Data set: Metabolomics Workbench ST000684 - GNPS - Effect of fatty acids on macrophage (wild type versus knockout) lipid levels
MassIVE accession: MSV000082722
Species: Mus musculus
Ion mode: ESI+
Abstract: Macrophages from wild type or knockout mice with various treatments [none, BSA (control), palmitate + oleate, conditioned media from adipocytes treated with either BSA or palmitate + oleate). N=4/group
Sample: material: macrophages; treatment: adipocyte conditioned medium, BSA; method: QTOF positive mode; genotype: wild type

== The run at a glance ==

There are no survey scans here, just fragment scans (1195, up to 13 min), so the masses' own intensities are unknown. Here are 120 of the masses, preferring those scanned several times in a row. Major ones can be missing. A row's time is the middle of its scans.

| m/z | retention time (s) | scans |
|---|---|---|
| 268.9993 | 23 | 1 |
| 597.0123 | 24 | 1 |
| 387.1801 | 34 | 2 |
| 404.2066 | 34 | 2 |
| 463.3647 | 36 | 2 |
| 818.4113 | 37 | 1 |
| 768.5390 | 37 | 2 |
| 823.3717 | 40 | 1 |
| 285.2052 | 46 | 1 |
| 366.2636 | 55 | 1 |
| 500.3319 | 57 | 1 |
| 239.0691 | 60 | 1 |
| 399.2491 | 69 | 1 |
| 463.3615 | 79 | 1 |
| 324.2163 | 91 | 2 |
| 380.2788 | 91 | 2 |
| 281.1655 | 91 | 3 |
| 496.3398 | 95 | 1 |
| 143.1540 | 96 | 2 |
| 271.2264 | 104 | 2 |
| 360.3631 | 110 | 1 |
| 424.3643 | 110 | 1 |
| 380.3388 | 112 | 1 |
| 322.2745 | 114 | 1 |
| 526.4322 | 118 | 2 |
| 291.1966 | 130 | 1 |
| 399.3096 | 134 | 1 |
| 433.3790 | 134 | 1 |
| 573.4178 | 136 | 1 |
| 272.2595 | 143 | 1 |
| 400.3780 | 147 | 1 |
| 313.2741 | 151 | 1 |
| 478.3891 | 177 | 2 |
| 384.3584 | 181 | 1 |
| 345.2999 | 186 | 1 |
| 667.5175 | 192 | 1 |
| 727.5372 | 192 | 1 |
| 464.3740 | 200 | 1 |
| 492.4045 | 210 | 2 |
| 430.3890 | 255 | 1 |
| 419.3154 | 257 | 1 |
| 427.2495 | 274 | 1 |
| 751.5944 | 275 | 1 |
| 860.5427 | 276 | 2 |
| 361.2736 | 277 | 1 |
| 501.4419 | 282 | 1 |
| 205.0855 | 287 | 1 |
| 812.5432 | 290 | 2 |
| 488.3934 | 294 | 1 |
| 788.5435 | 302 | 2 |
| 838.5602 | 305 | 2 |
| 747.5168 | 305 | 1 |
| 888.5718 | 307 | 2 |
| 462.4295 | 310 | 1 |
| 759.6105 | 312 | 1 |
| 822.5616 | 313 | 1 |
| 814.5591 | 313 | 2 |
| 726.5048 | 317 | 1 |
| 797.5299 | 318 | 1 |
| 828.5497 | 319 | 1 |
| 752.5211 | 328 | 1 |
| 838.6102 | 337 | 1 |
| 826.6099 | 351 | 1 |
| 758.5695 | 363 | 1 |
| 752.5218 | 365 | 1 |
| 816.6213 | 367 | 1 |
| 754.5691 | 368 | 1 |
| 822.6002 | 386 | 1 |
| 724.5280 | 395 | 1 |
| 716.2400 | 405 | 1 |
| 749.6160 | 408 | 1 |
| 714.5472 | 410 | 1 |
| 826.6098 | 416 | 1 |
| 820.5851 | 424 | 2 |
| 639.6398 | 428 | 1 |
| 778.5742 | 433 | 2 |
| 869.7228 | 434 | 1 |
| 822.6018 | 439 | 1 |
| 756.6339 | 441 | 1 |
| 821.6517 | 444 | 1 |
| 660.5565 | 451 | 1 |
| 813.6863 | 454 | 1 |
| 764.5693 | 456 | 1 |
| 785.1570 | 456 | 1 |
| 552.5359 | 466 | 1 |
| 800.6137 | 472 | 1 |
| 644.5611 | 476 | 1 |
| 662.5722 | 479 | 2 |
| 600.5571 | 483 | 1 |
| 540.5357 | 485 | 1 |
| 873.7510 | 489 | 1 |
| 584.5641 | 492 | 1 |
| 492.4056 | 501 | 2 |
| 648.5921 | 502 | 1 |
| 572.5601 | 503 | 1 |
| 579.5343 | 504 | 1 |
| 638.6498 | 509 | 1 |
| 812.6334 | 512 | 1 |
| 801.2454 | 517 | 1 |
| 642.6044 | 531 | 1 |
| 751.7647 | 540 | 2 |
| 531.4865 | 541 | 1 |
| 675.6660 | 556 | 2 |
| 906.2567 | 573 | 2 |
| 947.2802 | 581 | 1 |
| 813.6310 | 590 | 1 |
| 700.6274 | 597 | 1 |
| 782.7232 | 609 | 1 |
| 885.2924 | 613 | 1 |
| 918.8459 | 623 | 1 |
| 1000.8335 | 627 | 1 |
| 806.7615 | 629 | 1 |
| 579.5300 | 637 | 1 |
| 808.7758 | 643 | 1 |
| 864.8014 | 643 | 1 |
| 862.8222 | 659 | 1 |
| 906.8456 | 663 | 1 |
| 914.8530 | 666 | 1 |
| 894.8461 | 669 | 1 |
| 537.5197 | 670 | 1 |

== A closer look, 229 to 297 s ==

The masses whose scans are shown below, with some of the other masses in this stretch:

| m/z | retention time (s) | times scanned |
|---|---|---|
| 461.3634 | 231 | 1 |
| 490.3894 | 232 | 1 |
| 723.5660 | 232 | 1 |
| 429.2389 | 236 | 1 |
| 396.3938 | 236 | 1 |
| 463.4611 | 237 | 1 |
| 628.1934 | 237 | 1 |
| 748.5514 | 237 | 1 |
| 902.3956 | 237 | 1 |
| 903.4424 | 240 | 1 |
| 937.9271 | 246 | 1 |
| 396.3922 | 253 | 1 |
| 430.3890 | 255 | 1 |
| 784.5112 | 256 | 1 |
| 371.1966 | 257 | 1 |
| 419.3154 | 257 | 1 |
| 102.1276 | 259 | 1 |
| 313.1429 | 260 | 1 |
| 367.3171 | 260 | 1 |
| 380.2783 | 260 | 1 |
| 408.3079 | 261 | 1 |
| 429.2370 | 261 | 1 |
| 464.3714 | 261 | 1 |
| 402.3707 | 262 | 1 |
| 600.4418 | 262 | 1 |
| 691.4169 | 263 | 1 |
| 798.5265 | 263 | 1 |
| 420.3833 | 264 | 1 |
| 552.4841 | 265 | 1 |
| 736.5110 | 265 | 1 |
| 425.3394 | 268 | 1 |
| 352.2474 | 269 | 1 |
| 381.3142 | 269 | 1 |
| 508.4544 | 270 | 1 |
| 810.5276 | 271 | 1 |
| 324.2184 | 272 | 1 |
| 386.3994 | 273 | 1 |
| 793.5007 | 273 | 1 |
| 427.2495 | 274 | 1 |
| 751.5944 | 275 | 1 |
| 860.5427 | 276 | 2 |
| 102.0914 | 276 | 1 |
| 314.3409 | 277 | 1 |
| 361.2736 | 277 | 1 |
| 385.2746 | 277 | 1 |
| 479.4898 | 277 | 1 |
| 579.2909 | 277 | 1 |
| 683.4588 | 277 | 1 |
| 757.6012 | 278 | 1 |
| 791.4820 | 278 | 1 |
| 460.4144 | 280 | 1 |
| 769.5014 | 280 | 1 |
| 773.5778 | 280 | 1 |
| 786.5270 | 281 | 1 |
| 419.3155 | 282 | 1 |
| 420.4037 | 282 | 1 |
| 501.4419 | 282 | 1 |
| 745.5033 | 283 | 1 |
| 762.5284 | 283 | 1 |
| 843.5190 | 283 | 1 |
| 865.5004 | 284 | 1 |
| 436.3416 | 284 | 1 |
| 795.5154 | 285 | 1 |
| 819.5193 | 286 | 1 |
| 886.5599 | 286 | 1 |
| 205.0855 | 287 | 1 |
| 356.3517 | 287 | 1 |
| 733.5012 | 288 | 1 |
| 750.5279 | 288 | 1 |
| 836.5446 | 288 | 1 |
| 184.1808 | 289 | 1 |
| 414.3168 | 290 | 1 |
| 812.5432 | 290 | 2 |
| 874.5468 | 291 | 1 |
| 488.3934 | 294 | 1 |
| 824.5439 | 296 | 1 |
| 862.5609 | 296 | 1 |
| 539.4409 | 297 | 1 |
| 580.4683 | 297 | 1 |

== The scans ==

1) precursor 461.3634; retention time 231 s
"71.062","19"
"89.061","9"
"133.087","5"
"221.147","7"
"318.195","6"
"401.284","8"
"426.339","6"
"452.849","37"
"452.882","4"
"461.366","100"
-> Low-mass fragments fit 89.061 C4H9O2+.

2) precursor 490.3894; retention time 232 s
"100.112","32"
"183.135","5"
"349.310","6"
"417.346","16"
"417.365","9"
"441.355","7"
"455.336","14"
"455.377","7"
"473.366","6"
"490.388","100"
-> Best ion formula, uncertain: C30H52NO4+.

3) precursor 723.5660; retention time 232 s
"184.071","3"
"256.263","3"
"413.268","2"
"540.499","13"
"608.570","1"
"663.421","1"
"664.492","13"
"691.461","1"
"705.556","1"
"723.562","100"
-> Probably SM 33:0;O4, C38H79N2O8P, as [M+H]+.
Peak formulas, by exact mass: m/z 256.263 C16H34NO+ | m/z 413.268 C19H42O7P+ | m/z 540.499 C33H66NO4+ | m/z 664.492 C35H71NO8P+ loss of C3H9N | m/z 705.556 C38H78N2O7P+ loss of H2O | m/z 723.562 precursor

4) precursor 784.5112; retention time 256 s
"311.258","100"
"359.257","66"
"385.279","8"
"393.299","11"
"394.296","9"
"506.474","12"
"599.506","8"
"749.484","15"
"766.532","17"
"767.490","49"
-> Best ion formula, uncertain: C42H75NO10P+.
Peak formulas, by exact mass: m/z 311.258 C19H35O3+ | m/z 359.257 C23H35O3+ | m/z 393.299 C24H41O4+ | m/z 394.296 C23H40NO4+ | m/z 506.474 C36H60N+ | m/z 599.506 C39H67O4+

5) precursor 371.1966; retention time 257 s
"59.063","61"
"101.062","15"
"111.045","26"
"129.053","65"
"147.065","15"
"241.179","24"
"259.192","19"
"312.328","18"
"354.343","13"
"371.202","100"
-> Low-mass fragments fit 111.045 C6H7O2+.

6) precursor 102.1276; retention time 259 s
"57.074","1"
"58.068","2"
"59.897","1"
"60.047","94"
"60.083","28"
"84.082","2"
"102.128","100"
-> Best ion formula, uncertain: C6H16N+.

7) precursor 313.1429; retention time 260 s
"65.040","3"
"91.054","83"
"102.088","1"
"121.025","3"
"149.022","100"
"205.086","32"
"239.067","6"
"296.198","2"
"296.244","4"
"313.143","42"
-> [M+H]+ of C19H20O4; probably Benzyl butyl phthalate, CCCCOC(=O)c1ccccc1C(=O)OCc1ccccc1 or a near isomer.
Chance of each structure for C19H20O4 [M+H]+: Benzyl butyl phthalate, CCCCOC(=O)c1ccccc1C(=O)OCc1ccccc1 (45%) | something else (55%)
Peak formulas, by exact mass: m/z 91.054 C7H7+ | m/z 149.022 C8H5O3+ | m/z 205.086 C12H13O3+ | m/z 313.143 precursor

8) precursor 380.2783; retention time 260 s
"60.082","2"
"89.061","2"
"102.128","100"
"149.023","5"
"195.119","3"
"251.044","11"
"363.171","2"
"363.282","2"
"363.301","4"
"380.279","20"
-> Low-mass fragments fit 102.128 C6H16N+. Candidate ion formulas, none certain: C22H38NO4+, score 0.23.

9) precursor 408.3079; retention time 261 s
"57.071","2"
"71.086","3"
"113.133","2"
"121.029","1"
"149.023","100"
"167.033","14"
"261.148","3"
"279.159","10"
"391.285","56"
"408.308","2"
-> Ion C24H42NO4+, likely [M+NH4]+ of C24H38O4; structure open. Likely class: Benzene and substituted derivatives.
Peak formulas, by exact mass: m/z 149.023 C8H5O3+ | m/z 167.033 C8H7O4+ | m/z 279.159 C16H23O4+ | m/z 391.285 C24H39O4+ loss of NH3 | m/z 408.308 precursor

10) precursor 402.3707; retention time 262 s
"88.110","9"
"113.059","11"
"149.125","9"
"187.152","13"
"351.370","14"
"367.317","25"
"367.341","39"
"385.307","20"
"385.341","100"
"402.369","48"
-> Ion formula C27H48NO+; adduct and structure open. This scan alone may not settle the call.

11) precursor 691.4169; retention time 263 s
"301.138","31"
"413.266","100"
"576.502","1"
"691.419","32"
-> Best ion formula, uncertain: C40H60NaO8+. This scan alone may not settle the call.

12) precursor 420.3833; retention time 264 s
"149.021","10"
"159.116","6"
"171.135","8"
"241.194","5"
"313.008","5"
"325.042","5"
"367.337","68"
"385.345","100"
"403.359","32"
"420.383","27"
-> Tentatively CC(C)CCCC(C)C1CCC2C3CC4OC45CC(O)CCC5(C)C3CCC12C or a related isomer (C27H46O2, [M+NH4]+).
Peak formulas, by exact mass: m/z 159.116 C12H15+ | m/z 367.337 C27H43+ loss of 2 H2O + NH3 | m/z 385.345 C27H45O+ loss of H2O + NH3 | m/z 403.359 C27H47O2+ loss of NH3 | m/z 420.383 precursor

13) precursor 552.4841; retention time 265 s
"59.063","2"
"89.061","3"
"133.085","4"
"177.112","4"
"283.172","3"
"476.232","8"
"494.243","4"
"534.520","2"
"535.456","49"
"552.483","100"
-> Ion C30H66NO7+, likely [M+NH4]+ of C30H62O7; structure open. This scan alone may not settle the call.
Chance of each structure for C30H62O7 [M+NH4]+: CCCCCCCCCCCCCCCCCCOCCOCCOCCOCCOCCOCCO (44%) | something else (56%)
Peak formulas, by exact mass: m/z 535.456 C30H63O7+ loss of NH3 | m/z 552.483 precursor

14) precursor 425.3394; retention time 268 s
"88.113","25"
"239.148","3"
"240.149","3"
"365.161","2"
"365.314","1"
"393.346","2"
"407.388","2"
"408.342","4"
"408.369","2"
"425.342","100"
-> Appears at about the same time as scan 12, and the two masses fit one molecule, C27H46O2, as [M+NH4]+ there and [M+Na]+ here. Going by this scan only: Low-mass fragments fit 88.113 C5H14N+. Candidate ion formulas, none certain: C24H45N2O4+, score 0.14.

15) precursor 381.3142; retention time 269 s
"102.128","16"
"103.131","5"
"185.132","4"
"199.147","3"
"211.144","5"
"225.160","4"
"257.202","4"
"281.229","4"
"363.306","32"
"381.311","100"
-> Low-mass fragments fit 102.128 C6H16N+.

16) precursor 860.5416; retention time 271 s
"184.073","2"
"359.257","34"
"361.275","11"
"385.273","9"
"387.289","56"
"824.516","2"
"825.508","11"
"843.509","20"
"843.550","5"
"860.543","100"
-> Ion C48H79NO10P+, likely [M+NH4]+ of C48H75O10P; structure open.
Peak formulas, by exact mass: m/z 184.073 C5H15NO4P+ | m/z 359.257 C23H35O3+ | m/z 387.289 C25H39O3+ | m/z 825.508 C48H74O9P+ loss of H2O + NH3 | m/z 860.543 precursor

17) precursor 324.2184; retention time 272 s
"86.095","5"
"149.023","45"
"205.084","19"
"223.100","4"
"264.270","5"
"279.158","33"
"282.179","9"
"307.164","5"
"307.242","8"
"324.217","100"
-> Best ion formula, uncertain: C18H30NO4+. This scan alone may not settle the call.
Peak formulas, by exact mass: m/z 149.023 C8H5O3+ | m/z 279.158 C16H23O4+ loss of C2H7N | m/z 324.217 precursor

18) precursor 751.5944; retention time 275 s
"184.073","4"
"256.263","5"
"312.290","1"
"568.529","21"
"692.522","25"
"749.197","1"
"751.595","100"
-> A weak lead: SM 35:0;O4, C40H83N2O8P, [M+H]+.
Peak formulas, by exact mass: m/z 184.073 C5H15NO4P+ | m/z 256.263 C16H34NO+ | m/z 568.529 C35H70NO4+ | m/z 692.522 C37H75NO8P+ loss of C3H9N | m/z 751.595 precursor

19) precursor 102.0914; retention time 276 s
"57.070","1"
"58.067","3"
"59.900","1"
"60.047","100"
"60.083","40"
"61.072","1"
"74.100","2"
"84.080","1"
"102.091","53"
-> Best ion formula, uncertain: C5H12NO+.

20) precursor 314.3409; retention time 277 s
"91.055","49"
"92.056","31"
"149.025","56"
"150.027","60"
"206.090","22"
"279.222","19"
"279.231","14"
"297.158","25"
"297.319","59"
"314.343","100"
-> Low-mass fragments fit 91.055 C7H7+.

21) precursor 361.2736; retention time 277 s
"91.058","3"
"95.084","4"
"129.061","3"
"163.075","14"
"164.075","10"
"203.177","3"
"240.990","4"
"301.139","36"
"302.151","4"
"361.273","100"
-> Best ion formula, uncertain: C23H37O3+. This scan alone may not settle the call.

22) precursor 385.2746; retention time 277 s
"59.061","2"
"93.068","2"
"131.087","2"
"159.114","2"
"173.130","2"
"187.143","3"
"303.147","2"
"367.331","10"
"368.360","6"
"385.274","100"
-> Low-mass fragments fit 59.061 C2H7N2+.

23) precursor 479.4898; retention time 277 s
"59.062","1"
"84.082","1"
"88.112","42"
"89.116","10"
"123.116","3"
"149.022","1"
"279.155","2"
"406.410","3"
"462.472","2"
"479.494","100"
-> Low-mass fragments fit 123.116 C9H15+, 88.112 C5H14N+.

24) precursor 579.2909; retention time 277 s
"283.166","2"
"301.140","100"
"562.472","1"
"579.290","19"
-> Best ion formula, uncertain: C32H44NaO8+. This scan alone may not settle the call.
Peak formulas, by exact mass: m/z 301.140 C16H22NaO4+ | m/z 579.290 precursor

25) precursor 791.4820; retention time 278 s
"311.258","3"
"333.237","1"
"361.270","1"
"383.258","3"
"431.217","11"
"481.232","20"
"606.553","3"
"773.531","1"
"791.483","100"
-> Best ion formula, uncertain: C42H73NaO10P+.
Peak formulas, by exact mass: m/z 311.258 C19H35O3+ | m/z 361.270 C21H38NaO3+ | m/z 383.258 C25H35O3+ | m/z 791.483 precursor

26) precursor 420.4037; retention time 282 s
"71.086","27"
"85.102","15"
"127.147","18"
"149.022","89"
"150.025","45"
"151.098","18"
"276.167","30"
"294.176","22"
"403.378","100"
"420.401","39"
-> Ion C24H54NO4+, likely [M+NH4]+ of C24H50O4; structure open.

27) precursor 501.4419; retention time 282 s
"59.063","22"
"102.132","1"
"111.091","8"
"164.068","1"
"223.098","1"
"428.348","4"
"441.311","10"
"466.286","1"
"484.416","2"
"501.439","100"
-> Best ion formula, uncertain: C32H57N2O2+. This ion alone may not settle the call.

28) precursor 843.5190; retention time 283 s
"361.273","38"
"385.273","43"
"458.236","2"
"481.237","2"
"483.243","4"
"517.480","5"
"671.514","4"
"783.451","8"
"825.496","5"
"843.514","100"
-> Best ion formula, uncertain: C48H76O10P+.
Peak formulas, by exact mass: m/z 361.273 C23H37O3+ | m/z 385.273 C25H37O3+ | m/z 481.237 C25H38O7P+ | m/z 517.480 C31H65O5+ | m/z 671.514 C42H72O4P+ | m/z 843.514 precursor

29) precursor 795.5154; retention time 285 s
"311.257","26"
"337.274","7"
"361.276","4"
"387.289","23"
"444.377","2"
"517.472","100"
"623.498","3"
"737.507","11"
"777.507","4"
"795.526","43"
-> Ion C44H76O10P+, likely [M+H]+ of C44H75O10P; structure open.
Peak formulas, by exact mass: m/z 311.257 C19H35O3+ | m/z 337.274 C21H37O3+ | m/z 387.289 C25H39O3+ | m/z 517.472 C31H66O3P+ | m/z 737.507 C42H74O8P+ loss of C2H2O2 | m/z 795.526 precursor

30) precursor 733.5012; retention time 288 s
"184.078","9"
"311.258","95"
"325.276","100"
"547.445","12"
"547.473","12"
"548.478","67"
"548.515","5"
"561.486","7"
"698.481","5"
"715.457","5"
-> Ion formula C39H74O10P+; adduct and structure open.
Peak formulas, by exact mass: m/z 311.258 C19H35O3+ | m/z 547.445 C31H64O5P+ | m/z 547.473 C35H63O4+ | m/z 548.478 C35H64O4+• | m/z 561.486 C36H65O4+

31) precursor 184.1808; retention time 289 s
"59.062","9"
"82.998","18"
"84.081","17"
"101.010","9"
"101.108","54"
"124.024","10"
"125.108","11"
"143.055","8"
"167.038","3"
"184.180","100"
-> Best ion formula, uncertain: C10H22N3+. This ion alone may not settle the call.
Peak formulas, by exact mass: m/z 84.081 C5H10N+ | m/z 101.108 C5H13N2+ loss of C5H9N | m/z 125.108 C7H13N2+ loss of C3H9N | m/z 184.180 precursor

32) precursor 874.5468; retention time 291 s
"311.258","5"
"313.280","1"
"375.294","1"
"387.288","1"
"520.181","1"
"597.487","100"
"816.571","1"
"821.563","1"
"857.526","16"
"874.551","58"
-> Level 3: PI 36:5 | C45H77O13P | [M+NH4]+. Sum composition; the individual chains are not resolved.
Peak formulas, by exact mass: m/z 311.258 C19H35O3+ | m/z 874.551 precursor

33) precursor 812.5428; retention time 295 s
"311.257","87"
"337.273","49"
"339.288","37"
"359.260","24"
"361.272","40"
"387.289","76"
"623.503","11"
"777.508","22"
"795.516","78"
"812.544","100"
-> Ion formula C44H79NO10P+; adduct and structure open.
Peak formulas, by exact mass: m/z 311.257 C19H35O3+ | m/z 337.273 C21H37O3+ | m/z 339.288 C21H39O3+ | m/z 359.260 C26H33N+• | m/z 361.272 C23H37O3+ | m/z 387.289 C25H39O3+ | m/z 777.508 C44H74O9P+ loss of H2O + NH3 | m/z 795.516 C44H76O10P+ loss of NH3 | m/z 812.544 precursor

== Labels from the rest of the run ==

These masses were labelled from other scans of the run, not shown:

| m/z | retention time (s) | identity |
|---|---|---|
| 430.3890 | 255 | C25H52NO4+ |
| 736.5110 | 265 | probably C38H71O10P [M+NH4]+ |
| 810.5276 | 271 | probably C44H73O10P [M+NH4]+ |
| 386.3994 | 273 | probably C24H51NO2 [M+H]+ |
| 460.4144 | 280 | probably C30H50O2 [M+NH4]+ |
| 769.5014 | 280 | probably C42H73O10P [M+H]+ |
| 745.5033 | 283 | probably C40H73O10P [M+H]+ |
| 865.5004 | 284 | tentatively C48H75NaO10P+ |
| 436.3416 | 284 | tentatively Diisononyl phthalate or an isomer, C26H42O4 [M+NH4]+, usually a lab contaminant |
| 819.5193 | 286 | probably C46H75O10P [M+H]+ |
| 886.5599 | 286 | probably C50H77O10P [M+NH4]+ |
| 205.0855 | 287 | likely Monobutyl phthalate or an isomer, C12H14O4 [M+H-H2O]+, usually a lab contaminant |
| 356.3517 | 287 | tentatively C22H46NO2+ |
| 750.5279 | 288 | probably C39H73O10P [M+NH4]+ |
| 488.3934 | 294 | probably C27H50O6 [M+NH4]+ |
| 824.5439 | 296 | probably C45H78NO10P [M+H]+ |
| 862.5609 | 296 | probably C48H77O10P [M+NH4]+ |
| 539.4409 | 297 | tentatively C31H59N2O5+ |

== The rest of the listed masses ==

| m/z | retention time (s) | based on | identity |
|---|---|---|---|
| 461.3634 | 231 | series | likely a PEG-type polymer or detergent, one of a series 44.026 Da apart in neutral mass |
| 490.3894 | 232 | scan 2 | tentatively C30H52NO4+ |
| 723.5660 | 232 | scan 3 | likely SM 33:0;O4, C38H79N2O8P [M+H]+ |
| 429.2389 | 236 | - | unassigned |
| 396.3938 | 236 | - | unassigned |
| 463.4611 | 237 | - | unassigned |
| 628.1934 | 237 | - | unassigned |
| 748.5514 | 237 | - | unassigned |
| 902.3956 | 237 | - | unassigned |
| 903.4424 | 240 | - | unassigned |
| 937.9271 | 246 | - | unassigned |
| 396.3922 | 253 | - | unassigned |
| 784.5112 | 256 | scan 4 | tentatively C42H75NO10P+ |
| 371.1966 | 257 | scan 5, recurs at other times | unassigned (perhaps background, or a peak's tail) |
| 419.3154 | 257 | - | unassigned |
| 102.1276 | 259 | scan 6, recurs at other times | tentatively C6H16N+ (perhaps background, or a peak's tail) |
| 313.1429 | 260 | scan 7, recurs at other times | likely Benzyl butyl phthalate or an isomer, C19H20O4 [M+H]+, usually a lab contaminant (perhaps background, or a peak's tail) |
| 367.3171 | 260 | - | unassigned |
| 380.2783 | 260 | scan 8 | unassigned |
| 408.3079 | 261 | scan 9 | probably C24H38O4 [M+NH4]+ |
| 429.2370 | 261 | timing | probably [M+K]+ of the molecule that gives 408.3079 (C24H38O4) |
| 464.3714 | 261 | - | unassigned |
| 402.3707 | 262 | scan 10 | probably C27H48NO+ |
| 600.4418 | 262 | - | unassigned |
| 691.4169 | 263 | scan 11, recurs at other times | tentatively C40H60NaO8+ (perhaps background, or a peak's tail) |
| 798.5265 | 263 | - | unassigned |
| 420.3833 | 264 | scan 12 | tentatively CC(C)CCCC(C)C1CCC2C3CC4OC45CC(O)CCC5(C)C3CCC12C or an isomer, C27H46O2 [M+NH4]+ |
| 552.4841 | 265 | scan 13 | probably C30H62O7 [M+NH4]+ |
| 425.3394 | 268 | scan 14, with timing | probably [M+Na]+ of the molecule that gives 420.3833 (C27H46O2) |
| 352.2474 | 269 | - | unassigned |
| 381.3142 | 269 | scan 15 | unassigned |
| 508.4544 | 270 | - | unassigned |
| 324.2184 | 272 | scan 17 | tentatively C18H30NO4+ |
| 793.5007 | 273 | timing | probably [M+H]+ of the molecule that gives 810.5276 (C44H73O10P) |
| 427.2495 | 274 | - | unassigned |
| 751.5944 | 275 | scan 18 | tentatively SM 35:0;O4, C40H83N2O8P [M+H]+ |
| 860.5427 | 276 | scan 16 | probably C48H75O10P [M+NH4]+ |
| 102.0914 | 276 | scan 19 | tentatively C5H12NO+ |
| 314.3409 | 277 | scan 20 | unassigned |
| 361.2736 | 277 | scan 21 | tentatively C23H37O3+ |
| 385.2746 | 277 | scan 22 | unassigned |
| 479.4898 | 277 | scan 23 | unassigned |
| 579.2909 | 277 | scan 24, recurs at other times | tentatively C32H44NaO8+ (perhaps background, or a peak's tail) |
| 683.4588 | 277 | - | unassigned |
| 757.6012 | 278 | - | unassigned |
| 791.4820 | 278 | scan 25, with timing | probably [M+Na]+ of the molecule that gives 769.5014 (C42H73O10P) |
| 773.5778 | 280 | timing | probably [M+Na]+ of the molecule that gives 751.5944 (tentatively SM 35:0;O4) |
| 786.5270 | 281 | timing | probably [M+NH4]+ of the molecule that gives 769.5014 (C42H73O10P) |
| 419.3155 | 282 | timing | probably [M+H]+ of the molecule that gives 436.3416 (tentatively Diisononyl phthalate or an isomer), usually a lab contaminant |
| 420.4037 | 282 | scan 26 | probably C24H50O4 [M+NH4]+ |
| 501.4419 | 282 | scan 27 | tentatively C32H57N2O2+ |
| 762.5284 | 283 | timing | probably [M+NH4]+ of the molecule that gives 745.5033 (C40H73O10P) |
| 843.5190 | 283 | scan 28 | tentatively C48H76O10P+ |
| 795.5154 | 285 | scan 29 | probably C44H75O10P [M+H]+ |
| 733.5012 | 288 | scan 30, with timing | probably [M+H]+ of the molecule that gives 750.5279 (C39H73O10P) |
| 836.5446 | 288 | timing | probably [M+NH4]+ of the molecule that gives 819.5193 (C46H75O10P) |
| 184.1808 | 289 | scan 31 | tentatively C10H22N3+ |
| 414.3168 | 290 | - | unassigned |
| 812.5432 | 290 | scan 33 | C44H79NO10P+ |
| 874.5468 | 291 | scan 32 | PI 36:5, C45H77O13P [M+NH4]+ |
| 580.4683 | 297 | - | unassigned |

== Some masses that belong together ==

- At 261 s, 2 masses probably come from one molecule, C24H38O4: 408.3079 [M+NH4]+ and 429.2370 [M+K]+.
- At 264 s, 2 masses probably come from one molecule, tentatively CC(C)CCCC(C)C1CCC2C3CC4OC45CC(O)CCC5(C)C3CCC12C or an isomer (C27H46O2): 420.3833 [M+NH4]+ and 425.3394 [M+Na]+.
- At 271 s, 2 masses probably come from one molecule, C44H73O10P: 810.5276 [M+NH4]+ and 793.5007 [M+H]+.
- At 275 s, 2 masses probably come from one molecule, tentatively SM 35:0;O4 (C40H83N2O8P): 751.5944 [M+H]+ and 773.5778 [M+Na]+.
- At 280 s, 3 masses probably come from one molecule, C42H73O10P: 769.5014 [M+H]+, 791.4820 [M+Na]+ and 786.5270 [M+NH4]+.
- At 283 s, 2 masses probably come from one molecule, C40H73O10P: 745.5033 [M+H]+ and 762.5284 [M+NH4]+.
- At 284 s, 2 masses probably come from one molecule, tentatively Diisononyl phthalate or an isomer (C26H42O4), usually a lab contaminant: 436.3416 [M+NH4]+ and 419.3155 [M+H]+.
- At 286 s, 2 masses probably come from one molecule, C46H75O10P: 819.5193 [M+H]+ and 836.5446 [M+NH4]+.
- At 288 s, 2 masses probably come from one molecule, C39H73O10P: 750.5279 [M+NH4]+ and 733.5012 [M+H]+.